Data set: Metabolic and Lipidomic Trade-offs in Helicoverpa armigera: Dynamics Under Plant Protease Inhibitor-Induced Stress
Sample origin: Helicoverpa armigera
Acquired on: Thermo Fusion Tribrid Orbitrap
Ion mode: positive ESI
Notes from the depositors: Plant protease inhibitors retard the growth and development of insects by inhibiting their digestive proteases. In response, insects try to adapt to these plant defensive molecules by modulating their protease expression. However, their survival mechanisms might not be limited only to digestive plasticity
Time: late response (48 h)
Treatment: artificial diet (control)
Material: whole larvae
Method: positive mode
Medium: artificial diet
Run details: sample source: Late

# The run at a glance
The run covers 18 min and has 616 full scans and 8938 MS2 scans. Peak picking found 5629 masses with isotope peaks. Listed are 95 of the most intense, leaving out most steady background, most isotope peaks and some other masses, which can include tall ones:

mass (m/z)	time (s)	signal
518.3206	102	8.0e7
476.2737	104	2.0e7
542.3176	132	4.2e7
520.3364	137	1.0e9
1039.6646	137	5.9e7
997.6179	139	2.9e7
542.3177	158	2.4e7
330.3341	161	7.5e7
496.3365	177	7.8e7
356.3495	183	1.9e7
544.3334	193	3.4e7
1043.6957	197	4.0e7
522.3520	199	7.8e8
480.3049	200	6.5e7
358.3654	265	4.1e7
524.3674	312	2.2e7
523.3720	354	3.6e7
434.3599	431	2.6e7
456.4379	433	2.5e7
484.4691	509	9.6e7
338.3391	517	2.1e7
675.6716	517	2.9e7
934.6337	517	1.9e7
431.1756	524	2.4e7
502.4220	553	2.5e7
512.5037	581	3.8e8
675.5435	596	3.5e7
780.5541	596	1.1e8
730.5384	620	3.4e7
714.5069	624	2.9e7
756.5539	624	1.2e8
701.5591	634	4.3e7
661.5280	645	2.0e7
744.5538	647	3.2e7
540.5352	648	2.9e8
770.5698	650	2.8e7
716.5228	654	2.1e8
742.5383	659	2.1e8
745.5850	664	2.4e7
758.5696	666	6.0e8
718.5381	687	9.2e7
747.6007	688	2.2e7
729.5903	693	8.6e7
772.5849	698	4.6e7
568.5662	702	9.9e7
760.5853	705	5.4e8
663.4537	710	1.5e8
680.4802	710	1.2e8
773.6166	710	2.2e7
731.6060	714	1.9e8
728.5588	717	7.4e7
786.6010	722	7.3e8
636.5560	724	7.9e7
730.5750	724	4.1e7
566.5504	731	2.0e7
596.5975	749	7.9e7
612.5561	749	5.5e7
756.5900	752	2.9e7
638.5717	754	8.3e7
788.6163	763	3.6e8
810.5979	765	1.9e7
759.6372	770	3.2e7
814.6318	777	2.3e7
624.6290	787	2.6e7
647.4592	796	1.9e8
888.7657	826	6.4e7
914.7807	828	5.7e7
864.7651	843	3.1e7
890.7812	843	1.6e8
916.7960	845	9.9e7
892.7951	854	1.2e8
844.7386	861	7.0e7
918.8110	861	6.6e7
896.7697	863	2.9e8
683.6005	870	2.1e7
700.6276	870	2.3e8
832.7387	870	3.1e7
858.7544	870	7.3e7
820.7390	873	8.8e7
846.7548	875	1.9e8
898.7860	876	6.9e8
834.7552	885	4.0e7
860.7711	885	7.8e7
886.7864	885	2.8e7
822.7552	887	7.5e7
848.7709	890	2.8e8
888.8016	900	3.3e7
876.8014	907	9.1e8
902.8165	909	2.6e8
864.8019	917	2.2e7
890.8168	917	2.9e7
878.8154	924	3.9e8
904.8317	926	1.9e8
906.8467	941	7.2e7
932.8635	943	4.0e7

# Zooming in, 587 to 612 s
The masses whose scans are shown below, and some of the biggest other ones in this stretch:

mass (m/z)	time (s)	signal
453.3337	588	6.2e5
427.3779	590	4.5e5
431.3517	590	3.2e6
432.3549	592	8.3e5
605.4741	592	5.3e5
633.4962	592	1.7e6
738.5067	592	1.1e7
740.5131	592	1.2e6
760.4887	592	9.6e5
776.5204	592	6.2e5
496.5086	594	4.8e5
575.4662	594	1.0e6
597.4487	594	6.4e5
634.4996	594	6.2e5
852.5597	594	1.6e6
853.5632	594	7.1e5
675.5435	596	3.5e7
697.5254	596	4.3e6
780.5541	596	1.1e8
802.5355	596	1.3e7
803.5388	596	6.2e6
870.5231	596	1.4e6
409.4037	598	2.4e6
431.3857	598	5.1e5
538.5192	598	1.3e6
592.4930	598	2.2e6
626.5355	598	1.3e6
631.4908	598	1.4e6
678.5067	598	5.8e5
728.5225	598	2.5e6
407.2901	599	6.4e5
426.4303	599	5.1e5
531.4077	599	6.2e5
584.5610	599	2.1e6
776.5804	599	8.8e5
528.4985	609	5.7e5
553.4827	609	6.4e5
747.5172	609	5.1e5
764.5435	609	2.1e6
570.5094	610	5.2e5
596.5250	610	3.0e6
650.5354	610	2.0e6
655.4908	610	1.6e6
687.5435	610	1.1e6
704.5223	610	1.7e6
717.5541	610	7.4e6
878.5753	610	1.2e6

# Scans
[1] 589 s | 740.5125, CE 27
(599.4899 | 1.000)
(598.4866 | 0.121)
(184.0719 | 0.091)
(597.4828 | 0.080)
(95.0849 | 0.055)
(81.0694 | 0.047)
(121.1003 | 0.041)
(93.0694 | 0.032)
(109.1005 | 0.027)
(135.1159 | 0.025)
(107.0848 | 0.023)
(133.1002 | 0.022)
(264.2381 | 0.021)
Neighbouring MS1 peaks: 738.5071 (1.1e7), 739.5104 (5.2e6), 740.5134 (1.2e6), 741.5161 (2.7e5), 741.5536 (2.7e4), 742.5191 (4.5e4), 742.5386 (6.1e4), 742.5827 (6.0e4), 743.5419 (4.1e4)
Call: Best ion formula, uncertain: C41H73NO8P+. The selected precursor is its M+2 isotope peak.

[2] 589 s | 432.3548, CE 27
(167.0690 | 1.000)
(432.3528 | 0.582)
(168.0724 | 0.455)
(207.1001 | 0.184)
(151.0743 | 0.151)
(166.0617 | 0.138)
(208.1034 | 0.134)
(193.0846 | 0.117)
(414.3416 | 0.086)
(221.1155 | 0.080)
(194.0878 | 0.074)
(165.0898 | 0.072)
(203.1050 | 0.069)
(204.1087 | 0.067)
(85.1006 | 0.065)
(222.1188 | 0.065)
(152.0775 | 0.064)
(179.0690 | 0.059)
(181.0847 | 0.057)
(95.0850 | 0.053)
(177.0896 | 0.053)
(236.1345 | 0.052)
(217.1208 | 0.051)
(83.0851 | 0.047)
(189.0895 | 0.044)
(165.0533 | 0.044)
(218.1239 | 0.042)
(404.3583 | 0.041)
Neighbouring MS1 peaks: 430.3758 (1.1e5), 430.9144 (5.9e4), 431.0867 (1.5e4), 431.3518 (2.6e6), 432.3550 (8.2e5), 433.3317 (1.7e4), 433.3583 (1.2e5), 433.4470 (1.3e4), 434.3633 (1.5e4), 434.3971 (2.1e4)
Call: Likely formula C28H46O3 ([M+H]+, ion C28H47O3+). The selected precursor is its M+1 isotope peak.

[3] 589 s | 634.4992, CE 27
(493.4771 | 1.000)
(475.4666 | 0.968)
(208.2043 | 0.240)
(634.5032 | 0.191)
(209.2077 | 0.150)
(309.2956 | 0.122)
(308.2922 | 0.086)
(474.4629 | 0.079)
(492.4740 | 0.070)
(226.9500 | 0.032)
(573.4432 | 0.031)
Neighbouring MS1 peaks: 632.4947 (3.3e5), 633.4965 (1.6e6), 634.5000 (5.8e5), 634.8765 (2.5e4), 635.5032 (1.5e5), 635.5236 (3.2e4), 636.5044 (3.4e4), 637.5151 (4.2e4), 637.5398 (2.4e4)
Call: A weak lead: PE-Cer 32:1;O2, C34H69N2O6P, [M+H]+. The selected precursor is its M+1 isotope peak.

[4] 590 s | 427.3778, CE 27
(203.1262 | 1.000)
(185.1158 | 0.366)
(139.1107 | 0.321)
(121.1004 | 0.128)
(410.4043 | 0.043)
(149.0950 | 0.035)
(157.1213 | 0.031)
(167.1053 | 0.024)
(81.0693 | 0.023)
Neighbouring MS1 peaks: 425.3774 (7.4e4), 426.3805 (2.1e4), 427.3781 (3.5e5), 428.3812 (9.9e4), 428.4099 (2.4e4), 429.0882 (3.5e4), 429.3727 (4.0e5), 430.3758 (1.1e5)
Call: Likely formula C26H50O4 ([M+H]+, ion C26H51O4+).
Chance of each structure for C26H50O4 [M+H]+:
  23% bis (2ethylhexyl) sebacate, CCCCC(CC)COC(=O)CCCCCCCCC(=O)OCC(CC)CCCC
  9% Dioctyl sebacate, CCCCCCCCOC(=O)CCCCCCCCC(=O)OCCCCCCCC
  5% 10-O-(2-ethylhexyl) 1-O-octyl decanedioate, CCCCCCCCOC(=O)CCCCCCCCC(=O)OCC(CC)CCCC
  4% bis(6-methylheptyl) decanedioate, CC(C)CCCCCOC(=O)CCCCCCCCC(=O)OCCCCCC(C)C
  59% not listed
Fragment ions:
  203.1262: C10H19O4+
  185.1158: C10H17O3+
  139.1107: C9H15O+
  121.1004: C9H13+

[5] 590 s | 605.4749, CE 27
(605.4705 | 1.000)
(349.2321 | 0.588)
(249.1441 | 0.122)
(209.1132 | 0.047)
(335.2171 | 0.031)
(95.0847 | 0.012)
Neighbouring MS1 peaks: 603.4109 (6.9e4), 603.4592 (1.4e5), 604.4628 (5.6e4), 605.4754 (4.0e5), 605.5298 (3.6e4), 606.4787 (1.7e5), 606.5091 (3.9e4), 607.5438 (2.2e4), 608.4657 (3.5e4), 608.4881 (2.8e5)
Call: Ranked ion formulas (unconfirmed): C32H65N2O8+, score 0.09. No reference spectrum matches.

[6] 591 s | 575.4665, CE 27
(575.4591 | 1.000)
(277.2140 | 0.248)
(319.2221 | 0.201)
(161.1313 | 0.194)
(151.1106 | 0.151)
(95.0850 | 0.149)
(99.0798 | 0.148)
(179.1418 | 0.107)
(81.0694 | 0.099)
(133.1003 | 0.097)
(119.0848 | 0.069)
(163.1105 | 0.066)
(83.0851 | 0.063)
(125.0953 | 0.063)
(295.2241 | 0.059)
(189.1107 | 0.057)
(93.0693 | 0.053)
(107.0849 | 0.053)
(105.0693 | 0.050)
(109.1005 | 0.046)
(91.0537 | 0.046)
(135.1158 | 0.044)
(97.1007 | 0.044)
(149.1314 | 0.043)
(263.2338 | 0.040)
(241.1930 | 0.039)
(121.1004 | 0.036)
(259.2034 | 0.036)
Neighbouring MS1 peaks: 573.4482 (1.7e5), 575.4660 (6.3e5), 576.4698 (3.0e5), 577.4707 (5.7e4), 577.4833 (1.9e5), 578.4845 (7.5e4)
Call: Best ion formula, uncertain: C36H63O5+. This spectrum alone may not be enough to confirm it.
Fragment ions:
  575.4591: precursor
  319.2221: C20H31O3+
  295.2241: C18H31O3+
  277.2140: C18H29O2+
  263.2338: C18H31O+
  259.2034: C18H27O+
  241.1930: C18H25+
  189.1107: C9H17O4+
  179.1418: C12H19O+
  163.1105: C11H15O+
  161.1313: C12H17+
  151.1106: C10H15O+
  149.1314: C11H17+
  135.1158: C10H15+
  133.1003: C10H13+
  125.0953: C8H13O+
  121.1004: C9H13+
  119.0848: C9H11+
  109.1005: C8H13+
  107.0849: C8H11+
  105.0693: C8H9+
  99.0798: C6H11O+
  97.1007: C7H13+
  95.0850: C7H11+
  93.0693: C7H9+
  91.0537: C7H7+
  83.0851: C6H11+
  81.0694: C6H9+

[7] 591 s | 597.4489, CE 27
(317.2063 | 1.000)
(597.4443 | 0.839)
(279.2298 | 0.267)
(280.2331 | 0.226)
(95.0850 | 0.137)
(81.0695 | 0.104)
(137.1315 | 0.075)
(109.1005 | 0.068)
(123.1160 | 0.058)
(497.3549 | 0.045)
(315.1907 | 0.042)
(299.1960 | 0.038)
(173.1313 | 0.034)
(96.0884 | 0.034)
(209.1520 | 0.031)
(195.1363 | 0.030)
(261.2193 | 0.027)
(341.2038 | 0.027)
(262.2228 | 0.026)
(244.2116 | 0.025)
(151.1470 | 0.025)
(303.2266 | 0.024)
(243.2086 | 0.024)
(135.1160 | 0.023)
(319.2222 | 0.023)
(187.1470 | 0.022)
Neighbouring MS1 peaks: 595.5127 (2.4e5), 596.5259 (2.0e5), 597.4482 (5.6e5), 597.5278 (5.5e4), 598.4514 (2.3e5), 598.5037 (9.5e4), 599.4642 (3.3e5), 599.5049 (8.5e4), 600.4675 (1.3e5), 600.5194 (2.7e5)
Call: Appears at about the same time as scan 6, and the two masses fit one molecule, C36H62O5, as [M+H]+ there and [M+Na]+ here. Without that clue: Low-mass fragments fit 137.1315 C10H17+, 123.1160 C9H15+, 109.1005 C8H13+, 95.0850 C7H11+, 81.0695 C6H9+. Ranked ion formulas (unconfirmed): C36H62NaO5+, score 0.23. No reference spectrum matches.

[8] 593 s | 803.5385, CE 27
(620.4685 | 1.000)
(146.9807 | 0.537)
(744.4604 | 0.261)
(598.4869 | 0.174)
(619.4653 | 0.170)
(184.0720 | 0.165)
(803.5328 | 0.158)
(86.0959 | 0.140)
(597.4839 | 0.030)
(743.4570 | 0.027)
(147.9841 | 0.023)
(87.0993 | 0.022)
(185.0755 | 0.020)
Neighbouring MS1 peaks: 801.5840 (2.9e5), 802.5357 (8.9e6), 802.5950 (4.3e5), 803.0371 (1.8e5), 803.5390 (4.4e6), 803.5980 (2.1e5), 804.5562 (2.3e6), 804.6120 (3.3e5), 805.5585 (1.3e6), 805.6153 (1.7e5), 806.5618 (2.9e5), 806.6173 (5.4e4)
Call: Lipid PC 36:5 (C44H78NO8P, [M+Na]+); chains and positions are not fixed. The selected precursor is its M+1 isotope peak.

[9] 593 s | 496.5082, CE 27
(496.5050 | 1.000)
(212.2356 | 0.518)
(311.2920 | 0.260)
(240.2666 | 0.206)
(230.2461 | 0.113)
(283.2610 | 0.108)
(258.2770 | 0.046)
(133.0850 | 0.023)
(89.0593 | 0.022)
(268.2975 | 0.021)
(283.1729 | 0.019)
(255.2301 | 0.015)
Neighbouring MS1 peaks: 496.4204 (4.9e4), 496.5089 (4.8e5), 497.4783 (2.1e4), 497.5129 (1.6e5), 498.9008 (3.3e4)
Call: Best ion formula, uncertain: C32H66NO2+.
Fragment ions:
  496.5050: precursor
  311.2920: C20H39O2+
  283.2610: C18H35O2+
  258.2770: C16H36NO+
  240.2666: C16H34N+
  230.2461: C14H32NO+
  212.2356: C14H30N+

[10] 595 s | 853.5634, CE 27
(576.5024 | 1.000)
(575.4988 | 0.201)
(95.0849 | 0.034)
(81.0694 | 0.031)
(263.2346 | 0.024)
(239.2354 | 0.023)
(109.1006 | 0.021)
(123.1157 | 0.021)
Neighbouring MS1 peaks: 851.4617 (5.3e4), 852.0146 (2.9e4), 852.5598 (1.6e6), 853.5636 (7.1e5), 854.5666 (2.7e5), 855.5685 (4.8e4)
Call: Lipid PI 34:2 (C43H79O13P, [M+NH4]+); chains and positions are not fixed. The selected precursor is its M+1 isotope peak.

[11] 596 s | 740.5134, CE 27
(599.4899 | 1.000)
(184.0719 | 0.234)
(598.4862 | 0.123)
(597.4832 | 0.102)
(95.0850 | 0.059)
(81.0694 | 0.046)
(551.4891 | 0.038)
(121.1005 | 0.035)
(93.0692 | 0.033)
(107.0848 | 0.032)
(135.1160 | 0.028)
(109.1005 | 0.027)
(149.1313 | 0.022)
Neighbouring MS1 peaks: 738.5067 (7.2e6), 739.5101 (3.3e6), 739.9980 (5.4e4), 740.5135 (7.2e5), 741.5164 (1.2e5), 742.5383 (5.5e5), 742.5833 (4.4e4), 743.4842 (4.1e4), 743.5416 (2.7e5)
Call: Best ion formula, uncertain: C41H73NO8P+. The selected precursor is its M+2 isotope peak.

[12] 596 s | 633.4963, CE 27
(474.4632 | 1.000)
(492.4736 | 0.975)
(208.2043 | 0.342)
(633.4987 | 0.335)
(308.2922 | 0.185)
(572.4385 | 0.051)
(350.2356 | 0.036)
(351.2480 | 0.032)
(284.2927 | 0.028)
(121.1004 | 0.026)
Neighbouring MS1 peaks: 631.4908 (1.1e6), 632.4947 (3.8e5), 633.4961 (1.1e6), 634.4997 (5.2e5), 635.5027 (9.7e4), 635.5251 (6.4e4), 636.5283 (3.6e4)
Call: Probably PE-Cer 32:1;O2, C34H69N2O6P, as [M+H]+.
Fragment ions:
  633.4987: precursor
  572.4385: C32H63NO5P+ (loss of C2H7NO)
  492.4736: C32H62NO2+
  474.4632: C32H60NO+
  308.2922: C20H38NO+
  208.2043: C14H26N+

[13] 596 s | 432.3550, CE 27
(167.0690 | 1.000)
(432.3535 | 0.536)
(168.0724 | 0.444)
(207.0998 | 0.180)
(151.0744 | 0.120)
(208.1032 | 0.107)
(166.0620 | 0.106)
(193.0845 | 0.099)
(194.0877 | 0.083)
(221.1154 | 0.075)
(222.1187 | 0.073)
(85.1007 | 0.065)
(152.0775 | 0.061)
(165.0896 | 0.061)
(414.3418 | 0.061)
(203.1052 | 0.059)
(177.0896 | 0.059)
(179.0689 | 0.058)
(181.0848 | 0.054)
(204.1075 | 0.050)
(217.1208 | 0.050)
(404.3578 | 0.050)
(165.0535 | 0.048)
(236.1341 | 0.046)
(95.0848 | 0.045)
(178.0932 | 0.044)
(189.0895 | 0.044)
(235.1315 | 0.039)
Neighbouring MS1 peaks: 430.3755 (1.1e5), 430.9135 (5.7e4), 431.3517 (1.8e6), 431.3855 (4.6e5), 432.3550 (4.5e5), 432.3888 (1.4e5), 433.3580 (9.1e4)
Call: Likely formula C28H46O3 ([M+H]+, ion C28H47O3+). The selected precursor is its M+1 isotope peak.

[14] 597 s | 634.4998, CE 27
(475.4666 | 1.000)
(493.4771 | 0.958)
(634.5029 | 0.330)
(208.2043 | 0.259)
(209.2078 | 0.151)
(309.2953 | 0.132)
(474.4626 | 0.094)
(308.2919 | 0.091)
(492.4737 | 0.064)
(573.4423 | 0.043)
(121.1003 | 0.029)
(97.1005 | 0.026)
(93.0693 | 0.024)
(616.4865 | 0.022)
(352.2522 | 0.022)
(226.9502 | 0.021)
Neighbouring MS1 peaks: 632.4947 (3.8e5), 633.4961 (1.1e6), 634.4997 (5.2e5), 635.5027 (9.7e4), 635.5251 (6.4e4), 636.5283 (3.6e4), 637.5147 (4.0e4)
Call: Composition C34H70N2O6P+; not identified further. The selected precursor is its M+1 isotope peak.

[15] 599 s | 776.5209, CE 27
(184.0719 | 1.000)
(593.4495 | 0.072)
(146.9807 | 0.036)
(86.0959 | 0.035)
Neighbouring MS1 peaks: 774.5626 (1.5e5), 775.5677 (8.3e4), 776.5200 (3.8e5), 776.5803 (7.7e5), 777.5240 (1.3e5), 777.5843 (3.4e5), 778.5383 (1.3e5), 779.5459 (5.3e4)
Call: Likely formula C44H74NO8P ([M+H]+, ion C44H75NO8P+). Likely class: Glycerophospholipids. A better scan would help confirm this. The spectrum may be mixed.
Fragment ions:
  184.0719: C5H15NO4P+

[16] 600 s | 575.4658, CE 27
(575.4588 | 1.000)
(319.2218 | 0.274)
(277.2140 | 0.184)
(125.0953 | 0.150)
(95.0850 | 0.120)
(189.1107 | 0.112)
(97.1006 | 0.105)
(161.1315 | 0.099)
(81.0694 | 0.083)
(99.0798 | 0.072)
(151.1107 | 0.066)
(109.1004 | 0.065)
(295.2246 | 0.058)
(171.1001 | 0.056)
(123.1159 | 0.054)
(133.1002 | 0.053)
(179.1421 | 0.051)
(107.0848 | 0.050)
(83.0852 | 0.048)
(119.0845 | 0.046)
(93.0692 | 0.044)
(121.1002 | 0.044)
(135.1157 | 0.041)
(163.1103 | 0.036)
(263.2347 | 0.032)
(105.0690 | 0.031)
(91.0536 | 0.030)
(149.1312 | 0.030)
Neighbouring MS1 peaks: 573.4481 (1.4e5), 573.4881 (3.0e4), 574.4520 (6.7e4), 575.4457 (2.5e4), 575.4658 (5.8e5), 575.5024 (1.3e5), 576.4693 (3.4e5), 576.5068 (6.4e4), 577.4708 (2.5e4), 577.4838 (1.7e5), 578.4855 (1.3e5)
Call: Likely formula C34H64O5 ([M+Na]+, ion C34H64NaO5+). This ion alone may not settle the call.
Fragment ions:
  575.4588: precursor
  319.2218: C18H32NaO3+
  189.1107: C9H17O4+
  179.1421: C12H19O+
  171.1001: C9H15O3+
  163.1103: C11H15O+
  161.1315: C12H17+
  151.1107: C10H15O+
  149.1312: C11H17+
  135.1157: C10H15+
  133.1002: C10H13+
  125.0953: C8H13O+
  123.1159: C9H15+
  121.1002: C9H13+
  119.0845: C9H11+
  109.1004: C8H13+
  107.0848: C8H11+
  105.0690: C8H9+
  99.0798: C6H11O+
  97.1006: C7H13+
  95.0850: C7H11+
  93.0692: C7H9+
  91.0536: C7H7+
  83.0852: C6H11+
  81.0694: C6H9+

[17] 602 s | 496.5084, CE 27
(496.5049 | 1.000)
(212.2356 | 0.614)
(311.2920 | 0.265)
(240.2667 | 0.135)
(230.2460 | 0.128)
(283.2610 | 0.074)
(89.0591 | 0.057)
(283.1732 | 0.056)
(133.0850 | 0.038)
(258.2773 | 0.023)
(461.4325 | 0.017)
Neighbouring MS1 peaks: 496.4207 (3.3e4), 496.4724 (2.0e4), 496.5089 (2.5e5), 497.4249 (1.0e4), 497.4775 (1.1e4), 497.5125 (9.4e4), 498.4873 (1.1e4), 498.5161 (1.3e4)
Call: Best ion formula, uncertain: C32H66NO2+.
Fragment ions:
  496.5049: precursor
  311.2920: C20H39O2+
  283.2610: C18H35O2+
  240.2667: C16H34N+
  230.2460: C14H32NO+
  212.2356: C14H30N+

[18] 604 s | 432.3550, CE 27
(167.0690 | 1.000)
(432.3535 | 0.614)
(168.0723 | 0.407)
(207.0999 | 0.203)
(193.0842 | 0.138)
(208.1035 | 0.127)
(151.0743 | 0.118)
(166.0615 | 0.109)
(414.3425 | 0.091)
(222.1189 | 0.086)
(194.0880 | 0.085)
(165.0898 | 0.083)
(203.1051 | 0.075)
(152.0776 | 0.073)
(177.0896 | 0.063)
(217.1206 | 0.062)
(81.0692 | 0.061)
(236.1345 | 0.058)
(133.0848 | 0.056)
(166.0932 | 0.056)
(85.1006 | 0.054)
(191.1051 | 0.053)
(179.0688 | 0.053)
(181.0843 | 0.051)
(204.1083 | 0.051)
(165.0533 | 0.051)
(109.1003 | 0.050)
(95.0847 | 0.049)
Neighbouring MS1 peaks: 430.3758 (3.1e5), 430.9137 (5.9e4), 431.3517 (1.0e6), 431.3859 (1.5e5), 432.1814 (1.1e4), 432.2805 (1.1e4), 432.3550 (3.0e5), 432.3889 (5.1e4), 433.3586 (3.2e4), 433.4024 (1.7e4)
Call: Best ion formula, uncertain: C28H47O3+. The selected precursor is its M+1 isotope peak.

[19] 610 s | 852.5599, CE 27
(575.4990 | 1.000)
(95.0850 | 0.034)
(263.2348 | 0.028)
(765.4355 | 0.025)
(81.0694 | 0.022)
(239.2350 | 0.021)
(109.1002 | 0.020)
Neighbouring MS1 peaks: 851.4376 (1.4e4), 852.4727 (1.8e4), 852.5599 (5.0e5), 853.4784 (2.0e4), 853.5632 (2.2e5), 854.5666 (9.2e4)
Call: PI 34:2, C43H79O13P, [M+NH4]+; phosphatidylinositol by its class-specific fragments.
Fragment ions:
  575.4990: C37H67O4+

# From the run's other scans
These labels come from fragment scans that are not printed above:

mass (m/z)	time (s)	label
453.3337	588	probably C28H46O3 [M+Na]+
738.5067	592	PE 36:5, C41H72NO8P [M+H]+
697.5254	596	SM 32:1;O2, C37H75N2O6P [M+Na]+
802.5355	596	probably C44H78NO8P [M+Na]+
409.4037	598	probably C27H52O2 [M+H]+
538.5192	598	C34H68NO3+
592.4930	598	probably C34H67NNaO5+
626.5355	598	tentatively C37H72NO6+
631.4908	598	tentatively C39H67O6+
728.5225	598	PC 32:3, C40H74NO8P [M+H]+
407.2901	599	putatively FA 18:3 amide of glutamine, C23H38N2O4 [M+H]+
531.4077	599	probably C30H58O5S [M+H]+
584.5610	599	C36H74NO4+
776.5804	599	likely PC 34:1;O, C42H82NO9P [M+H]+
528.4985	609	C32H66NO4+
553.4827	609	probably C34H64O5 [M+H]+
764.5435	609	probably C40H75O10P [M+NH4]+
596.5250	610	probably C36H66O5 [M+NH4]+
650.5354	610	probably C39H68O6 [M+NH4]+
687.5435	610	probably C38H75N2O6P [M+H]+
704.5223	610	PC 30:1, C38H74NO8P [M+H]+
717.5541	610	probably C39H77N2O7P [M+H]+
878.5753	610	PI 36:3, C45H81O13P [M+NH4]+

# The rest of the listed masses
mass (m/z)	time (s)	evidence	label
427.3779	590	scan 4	probably C26H50O4 [M+H]+
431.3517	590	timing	probably [M+H]+ of the molecule that gives 453.3337 (C28H46O3)
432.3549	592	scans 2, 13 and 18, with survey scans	probably an isotope peak of 431.3517
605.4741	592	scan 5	unknown
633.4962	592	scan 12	likely PE-Cer 32:1;O2, C34H69N2O6P [M+H]+
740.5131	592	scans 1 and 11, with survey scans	probably an isotope peak of 738.5067
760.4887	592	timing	probably [M+Na]+ of the molecule that gives 738.5067 (PE 36:5)
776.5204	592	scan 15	probably C44H74NO8P [M+H]+ (the spectrum may be mixed)
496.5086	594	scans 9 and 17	tentatively C32H66NO2+
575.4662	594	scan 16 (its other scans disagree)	probably C34H64O5 [M+Na]+
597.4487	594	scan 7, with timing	probably [M+2Na-H]+ of the molecule that gives 575.4662 (C34H64O5)
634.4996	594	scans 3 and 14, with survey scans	probably an isotope peak of 633.4962
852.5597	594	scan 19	PI 34:2, C43H79O13P [M+NH4]+
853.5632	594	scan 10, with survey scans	probably an isotope peak of 852.5597
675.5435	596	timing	probably [M+H]+ of the molecule that gives 697.5254 (SM 32:1;O2)
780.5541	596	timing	probably [M+H]+ of the molecule that gives 802.5355 (C44H78NO8P)
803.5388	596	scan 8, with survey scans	probably an isotope peak of 802.5355
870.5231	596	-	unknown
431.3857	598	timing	probably [M+Na]+ of the molecule that gives 409.4037 (C27H52O2)
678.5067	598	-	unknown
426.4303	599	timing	probably [M+NH4]+ of the molecule that gives 409.4037 (C27H52O2)
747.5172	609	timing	probably [M+H]+ of the molecule that gives 764.5435 (C40H75O10P)
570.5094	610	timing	probably [M+NH4]+ of the molecule that gives 553.4827 (C34H64O5)
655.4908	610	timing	probably [M+Na]+ of the molecule that gives 650.5354 (C39H68O6)

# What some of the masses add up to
- At 588 s, 2 masses probably come from one molecule, C28H46O3: 453.3337 [M+Na]+ and 431.3517 [M+H]+.
- At 592 s, 2 masses probably come from one molecule, PE 36:5 (C41H72NO8P): 738.5067 [M+H]+ and 760.4887 [M+Na]+.
- At 594 s, 2 masses probably come from one molecule, C34H64O5: 575.4662 [M+Na]+ and 597.4487 [M+2Na-H]+.
- At 596 s, 2 masses probably come from one molecule, SM 32:1;O2 (C37H75N2O6P): 697.5254 [M+Na]+ and 675.5435 [M+H]+.
- At 596 s, 2 masses probably come from one molecule, C44H78NO8P: 802.5355 [M+Na]+ and 780.5541 [M+H]+.
- At 598 s, 3 masses probably come from one molecule, C27H52O2: 409.4037 [M+H]+, 431.3857 [M+Na]+ and 426.4303 [M+NH4]+.
- At 609 s, 2 masses probably come from one molecule, C40H75O10P: 764.5435 [M+NH4]+ and 747.5172 [M+H]+.
- At 609 s, 2 masses probably come from one molecule, C34H64O5: 553.4827 [M+H]+ and 570.5094 [M+NH4]+.
- At 610 s, 2 masses probably come from one molecule, C39H68O6: 650.5354 [M+NH4]+ and 655.4908 [M+Na]+.